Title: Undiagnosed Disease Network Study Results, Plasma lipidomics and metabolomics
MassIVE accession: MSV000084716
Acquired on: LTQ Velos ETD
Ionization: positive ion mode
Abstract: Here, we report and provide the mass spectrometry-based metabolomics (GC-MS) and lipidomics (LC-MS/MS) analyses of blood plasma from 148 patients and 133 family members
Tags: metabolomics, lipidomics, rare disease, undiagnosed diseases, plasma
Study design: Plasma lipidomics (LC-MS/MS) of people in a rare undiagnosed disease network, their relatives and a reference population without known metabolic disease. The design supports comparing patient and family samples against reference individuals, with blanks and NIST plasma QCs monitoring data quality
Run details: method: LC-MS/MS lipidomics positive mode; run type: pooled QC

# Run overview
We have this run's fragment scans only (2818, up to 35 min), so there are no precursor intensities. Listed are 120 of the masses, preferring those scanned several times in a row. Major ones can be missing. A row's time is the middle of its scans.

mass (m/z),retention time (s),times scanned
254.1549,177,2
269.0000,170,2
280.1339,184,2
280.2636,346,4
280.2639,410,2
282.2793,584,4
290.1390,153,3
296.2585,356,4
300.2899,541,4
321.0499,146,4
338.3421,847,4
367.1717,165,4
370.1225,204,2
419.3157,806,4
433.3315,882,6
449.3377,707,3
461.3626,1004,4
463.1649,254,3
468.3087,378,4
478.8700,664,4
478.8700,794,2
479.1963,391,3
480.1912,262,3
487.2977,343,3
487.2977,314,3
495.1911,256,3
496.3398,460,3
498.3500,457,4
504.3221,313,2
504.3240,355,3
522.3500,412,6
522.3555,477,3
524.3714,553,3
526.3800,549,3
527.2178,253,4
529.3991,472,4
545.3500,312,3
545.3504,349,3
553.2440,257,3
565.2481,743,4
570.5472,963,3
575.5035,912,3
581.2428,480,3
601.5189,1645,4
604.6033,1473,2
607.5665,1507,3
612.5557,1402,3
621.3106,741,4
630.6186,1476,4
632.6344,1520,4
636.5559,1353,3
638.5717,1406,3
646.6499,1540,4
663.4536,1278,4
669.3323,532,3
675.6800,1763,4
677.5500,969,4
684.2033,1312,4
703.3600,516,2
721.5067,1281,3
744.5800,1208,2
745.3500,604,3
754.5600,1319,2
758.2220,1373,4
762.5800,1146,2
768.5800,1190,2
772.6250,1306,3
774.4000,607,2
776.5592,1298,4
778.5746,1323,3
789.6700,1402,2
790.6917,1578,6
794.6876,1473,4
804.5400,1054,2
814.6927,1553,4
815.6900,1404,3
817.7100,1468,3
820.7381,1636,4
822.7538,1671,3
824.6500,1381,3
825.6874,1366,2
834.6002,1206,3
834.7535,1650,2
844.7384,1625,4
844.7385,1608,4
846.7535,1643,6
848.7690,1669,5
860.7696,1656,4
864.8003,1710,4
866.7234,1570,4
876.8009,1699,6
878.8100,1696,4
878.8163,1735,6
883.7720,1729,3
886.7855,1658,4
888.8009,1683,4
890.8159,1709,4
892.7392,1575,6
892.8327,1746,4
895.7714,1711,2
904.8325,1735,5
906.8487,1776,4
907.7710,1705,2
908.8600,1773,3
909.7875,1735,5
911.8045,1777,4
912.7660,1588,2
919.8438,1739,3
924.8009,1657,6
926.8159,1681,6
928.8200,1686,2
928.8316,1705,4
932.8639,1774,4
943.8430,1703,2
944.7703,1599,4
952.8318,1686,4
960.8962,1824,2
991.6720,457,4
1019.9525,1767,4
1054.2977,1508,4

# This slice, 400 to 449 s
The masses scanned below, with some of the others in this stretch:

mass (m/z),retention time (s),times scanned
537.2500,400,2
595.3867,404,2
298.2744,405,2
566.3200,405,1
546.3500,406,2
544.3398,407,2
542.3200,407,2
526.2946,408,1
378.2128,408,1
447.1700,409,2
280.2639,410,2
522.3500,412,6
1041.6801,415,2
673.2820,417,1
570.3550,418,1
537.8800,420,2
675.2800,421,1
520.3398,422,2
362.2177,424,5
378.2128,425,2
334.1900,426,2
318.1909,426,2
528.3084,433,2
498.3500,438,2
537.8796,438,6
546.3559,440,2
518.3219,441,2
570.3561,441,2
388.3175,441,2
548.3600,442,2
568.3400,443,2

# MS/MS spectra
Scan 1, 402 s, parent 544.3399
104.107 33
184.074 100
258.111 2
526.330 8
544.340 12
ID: Assigned ions: 526.330 C28H49NO6P+, 184.074 C5H15NO4P+, 104.107 C5H14NO+. Lipid: LPC 20:4 (C28H50NO7P, [M+H]+). Double-bond position and branching are not determined.

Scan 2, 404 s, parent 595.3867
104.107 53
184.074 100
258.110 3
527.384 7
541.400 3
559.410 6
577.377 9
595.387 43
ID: Tentative formulas, best first: C33H56ClN2O5+ 0.16. Small ions: 104.107 C5H14NO+. Possible markers: 104.107 (choline).

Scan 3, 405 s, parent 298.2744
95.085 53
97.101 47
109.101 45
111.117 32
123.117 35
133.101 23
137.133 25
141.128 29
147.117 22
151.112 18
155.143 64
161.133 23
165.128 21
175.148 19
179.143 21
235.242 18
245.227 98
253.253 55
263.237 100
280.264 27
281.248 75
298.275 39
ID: Peaks explained: 281.248 C18H33O2+, 263.237 C18H31O+, 245.227 C18H29+. Ion formula C18H36NO2+; adduct and structure open. Likely class: Fatty Acyls.
Ranked candidates for C18H35NO2 [M+H]+: CCCCCCCCCC(=O)CCCCCCCC(N)=O (in silico) 0.13 | 10-oxooctadecanamide, CCCCCCCCC(=O)CCCCCCCCC(N)=O 0.03 | not listed 0.84

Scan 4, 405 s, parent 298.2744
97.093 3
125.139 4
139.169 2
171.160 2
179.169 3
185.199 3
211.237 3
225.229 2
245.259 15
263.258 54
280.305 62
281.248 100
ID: Tentative composition C18H36NO2+.

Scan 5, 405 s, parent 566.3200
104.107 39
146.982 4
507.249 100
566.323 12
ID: Comes out with scan 1, and the two masses fit one molecule, C28H50NO7P, as [M+H]+ there and [M+Na]+ here. Peaks explained: 507.249 C25H41NaO7P+, 146.982 C2H5NaO4P+, 104.107 C5H14NO+. Probably LPC 20:4, C28H50NO7P, as [M+Na]+.

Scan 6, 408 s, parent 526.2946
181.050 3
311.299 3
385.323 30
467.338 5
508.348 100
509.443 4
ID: Tentative composition C30H36N7O2+. This scan alone may not settle the call.

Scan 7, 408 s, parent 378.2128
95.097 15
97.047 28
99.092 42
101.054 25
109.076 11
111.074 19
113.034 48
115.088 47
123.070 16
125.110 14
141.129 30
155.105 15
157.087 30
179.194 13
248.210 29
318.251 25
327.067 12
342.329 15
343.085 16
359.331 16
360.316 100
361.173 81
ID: Small ions: 109.076 C6H9N2+, 99.092 C5H11N2+.

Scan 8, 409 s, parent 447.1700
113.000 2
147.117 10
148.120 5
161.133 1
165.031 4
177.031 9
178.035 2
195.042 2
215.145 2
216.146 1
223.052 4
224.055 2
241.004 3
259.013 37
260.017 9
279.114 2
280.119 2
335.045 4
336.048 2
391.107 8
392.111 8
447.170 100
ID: Losses from the precursor: C4H8 to 391.107. Small ions: 147.117 C11H15+.

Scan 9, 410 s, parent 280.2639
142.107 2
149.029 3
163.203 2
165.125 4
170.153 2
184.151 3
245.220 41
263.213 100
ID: Tentative composition C18H34NO+. Much of the strong signal is not assigned to this ion.

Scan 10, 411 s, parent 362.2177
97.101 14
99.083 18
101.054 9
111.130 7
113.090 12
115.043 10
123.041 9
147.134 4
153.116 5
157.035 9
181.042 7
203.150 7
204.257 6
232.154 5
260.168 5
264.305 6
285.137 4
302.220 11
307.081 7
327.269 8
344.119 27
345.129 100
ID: Ion formula C17H32NO7+; adduct and structure open. This scan alone may not settle the call.

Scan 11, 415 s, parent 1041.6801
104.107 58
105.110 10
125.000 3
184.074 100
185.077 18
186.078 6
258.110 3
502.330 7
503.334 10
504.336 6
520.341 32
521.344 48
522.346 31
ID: Tentative composition C52H101N2O14P2+. What was isolated is the M+2 isotope of that ion.

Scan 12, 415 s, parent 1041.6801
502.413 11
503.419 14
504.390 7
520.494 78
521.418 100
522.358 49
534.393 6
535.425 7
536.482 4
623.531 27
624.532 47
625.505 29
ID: Tentative composition C52H101N2O14P2+. What was isolated is the M+2 isotope of that ion.

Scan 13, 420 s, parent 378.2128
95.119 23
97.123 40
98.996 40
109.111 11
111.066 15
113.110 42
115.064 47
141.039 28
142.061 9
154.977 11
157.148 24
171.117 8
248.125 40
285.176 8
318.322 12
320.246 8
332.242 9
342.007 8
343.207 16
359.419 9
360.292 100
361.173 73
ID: Tentative composition C17H32NO8+. This scan alone may not settle the call.

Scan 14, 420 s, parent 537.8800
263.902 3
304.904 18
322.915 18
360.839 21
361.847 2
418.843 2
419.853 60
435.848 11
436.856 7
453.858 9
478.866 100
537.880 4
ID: Reads as inorganic or metal-containing ion.

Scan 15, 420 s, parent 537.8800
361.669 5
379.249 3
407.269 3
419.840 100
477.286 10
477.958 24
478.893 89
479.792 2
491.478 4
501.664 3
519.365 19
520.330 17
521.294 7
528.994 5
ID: Reads as inorganic or metal-containing ion.

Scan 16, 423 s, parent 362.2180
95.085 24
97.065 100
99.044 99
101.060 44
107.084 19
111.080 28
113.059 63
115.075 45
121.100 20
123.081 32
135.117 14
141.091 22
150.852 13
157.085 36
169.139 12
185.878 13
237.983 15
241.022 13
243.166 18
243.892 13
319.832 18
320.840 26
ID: Fragments: 115.075 C6H11O2+, 113.059 C6H9O2+, 99.044 C5H7O2+, 97.065 C6H9O+. Ion C17H32NO7+, likely [M+NH4]+ of C17H28O7; structure open.

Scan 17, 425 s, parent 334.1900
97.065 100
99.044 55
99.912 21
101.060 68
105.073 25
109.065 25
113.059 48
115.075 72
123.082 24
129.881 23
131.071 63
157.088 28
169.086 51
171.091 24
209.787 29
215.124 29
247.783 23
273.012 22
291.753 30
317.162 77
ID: Small ions: 131.071 C6H11O3+, 109.065 C7H9O+, 101.060 C5H9O2+, 99.044 C5H7O2+, 97.065 C6H9O+.

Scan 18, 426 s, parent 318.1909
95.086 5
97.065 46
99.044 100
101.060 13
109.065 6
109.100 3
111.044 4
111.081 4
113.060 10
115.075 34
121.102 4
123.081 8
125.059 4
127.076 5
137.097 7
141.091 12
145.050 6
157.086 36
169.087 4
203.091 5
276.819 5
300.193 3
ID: Peaks explained: 157.086 C8H13O3+, 141.091 C8H13O2+, 115.075 C6H11O2+, 101.060 C5H9O2+, 99.044 C5H7O2+, 97.065 C6H9O+. Ion C15H28NO6+, likely [M+NH4]+ of C15H24O6; structure open.
Ranked candidates for C15H24O6 [M+NH4]+: CC=COC1C(C2COC(C)(C)O2)OC2OC(C)(C)OC21 0.11 | not listed 0.89

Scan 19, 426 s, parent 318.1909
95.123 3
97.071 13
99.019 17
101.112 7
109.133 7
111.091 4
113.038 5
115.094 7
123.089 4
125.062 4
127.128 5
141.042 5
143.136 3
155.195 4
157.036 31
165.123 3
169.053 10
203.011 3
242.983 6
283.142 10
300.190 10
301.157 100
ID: Ion formula C15H28NO6+; adduct and structure open. This scan alone may not settle the call. Much of the strong signal is not assigned to this ion.

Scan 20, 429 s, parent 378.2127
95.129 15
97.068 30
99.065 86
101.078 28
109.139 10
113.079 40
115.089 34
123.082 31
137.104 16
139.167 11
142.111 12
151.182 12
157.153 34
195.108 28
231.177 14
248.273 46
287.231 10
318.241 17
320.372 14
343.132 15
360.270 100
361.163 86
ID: Tentative composition C17H32NO8+. This scan alone may not settle the call.

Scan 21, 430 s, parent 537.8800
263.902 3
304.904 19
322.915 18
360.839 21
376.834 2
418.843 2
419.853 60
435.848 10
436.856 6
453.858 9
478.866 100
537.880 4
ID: Reads as inorganic or metal-containing ion.

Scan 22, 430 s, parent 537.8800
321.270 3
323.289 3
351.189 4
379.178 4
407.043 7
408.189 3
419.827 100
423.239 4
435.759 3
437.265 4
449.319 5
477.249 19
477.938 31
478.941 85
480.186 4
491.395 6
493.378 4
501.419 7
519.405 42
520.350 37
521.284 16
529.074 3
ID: Reads as inorganic or metal-containing ion. This scan alone may not settle the call.

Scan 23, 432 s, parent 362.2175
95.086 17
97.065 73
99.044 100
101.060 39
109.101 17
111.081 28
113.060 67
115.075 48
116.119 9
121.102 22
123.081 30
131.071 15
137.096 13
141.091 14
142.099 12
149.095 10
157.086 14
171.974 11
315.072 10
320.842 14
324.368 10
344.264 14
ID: Peaks explained: 123.081 C8H11O+, 115.075 C6H11O2+, 113.060 C6H9O2+, 101.060 C5H9O2+, 99.044 C5H7O2+, 97.065 C6H9O+. Ion C17H32NO7+, likely [M+NH4]+ of C17H28O7; structure open.

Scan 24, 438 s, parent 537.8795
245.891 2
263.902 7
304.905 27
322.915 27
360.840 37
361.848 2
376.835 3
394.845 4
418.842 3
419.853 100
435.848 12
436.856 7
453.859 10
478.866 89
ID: Reads as inorganic or metal-containing ion.

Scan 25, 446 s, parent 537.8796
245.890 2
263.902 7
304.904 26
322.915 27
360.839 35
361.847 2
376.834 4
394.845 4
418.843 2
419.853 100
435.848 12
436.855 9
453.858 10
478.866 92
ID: Reads as inorganic or metal-containing ion.

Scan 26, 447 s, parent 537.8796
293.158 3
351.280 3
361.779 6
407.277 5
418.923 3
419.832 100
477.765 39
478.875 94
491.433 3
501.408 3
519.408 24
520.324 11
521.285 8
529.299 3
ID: Reads as inorganic or metal-containing ion.

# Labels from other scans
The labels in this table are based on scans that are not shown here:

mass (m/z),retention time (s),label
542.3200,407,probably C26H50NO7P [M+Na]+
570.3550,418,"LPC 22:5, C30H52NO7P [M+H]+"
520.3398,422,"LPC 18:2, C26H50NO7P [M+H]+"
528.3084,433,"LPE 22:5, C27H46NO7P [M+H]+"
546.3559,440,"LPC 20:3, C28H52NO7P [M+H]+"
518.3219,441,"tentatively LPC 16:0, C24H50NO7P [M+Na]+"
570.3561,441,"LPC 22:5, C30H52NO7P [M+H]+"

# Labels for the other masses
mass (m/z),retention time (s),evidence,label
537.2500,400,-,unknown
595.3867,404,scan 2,unknown
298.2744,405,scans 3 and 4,C18H36NO2+
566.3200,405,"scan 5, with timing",probably [M+Na]+ of the molecule that gives 544.3398 (LPC 20:4)
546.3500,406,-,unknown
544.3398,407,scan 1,"LPC 20:4, C28H50NO7P [M+H]+"
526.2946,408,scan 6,tentatively C30H36N7O2+
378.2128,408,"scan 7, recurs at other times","unknown (perhaps background, or a peak's tail)"
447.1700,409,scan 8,unknown
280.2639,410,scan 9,tentatively C18H34NO+ (the spectrum may be mixed)
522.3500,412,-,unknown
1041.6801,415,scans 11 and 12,perhaps an isotope peak of C52H101N2O14P2+
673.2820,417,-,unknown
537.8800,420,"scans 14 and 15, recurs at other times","probably an inorganic or metal-containing ion (perhaps background, or a peak's tail)"
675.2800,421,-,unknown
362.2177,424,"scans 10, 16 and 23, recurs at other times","probably C17H28O7 [M+NH4]+ (perhaps background, or a peak's tail)"
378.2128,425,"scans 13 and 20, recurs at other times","tentatively C17H32NO8+ (perhaps background, or a peak's tail)"
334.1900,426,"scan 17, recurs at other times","unknown (perhaps background, or a peak's tail)"
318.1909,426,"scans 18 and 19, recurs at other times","probably C15H24O6 [M+NH4]+ (perhaps background, or a peak's tail)"
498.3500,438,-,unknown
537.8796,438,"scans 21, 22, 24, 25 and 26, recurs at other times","probably an inorganic or metal-containing ion (perhaps background, or a peak's tail)"
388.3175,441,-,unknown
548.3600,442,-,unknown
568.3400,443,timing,probably [M+Na]+ of the molecule that gives 546.3559 (LPC 20:3)

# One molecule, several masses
- At 407 s, 2 masses probably come from one molecule, LPC 20:4 (C28H50NO7P): 544.3398 [M+H]+ and 566.3200 [M+Na]+.
- At 440 s, 2 masses probably come from one molecule, LPC 20:3 (C28H52NO7P): 546.3559 [M+H]+ and 568.3400 [M+Na]+.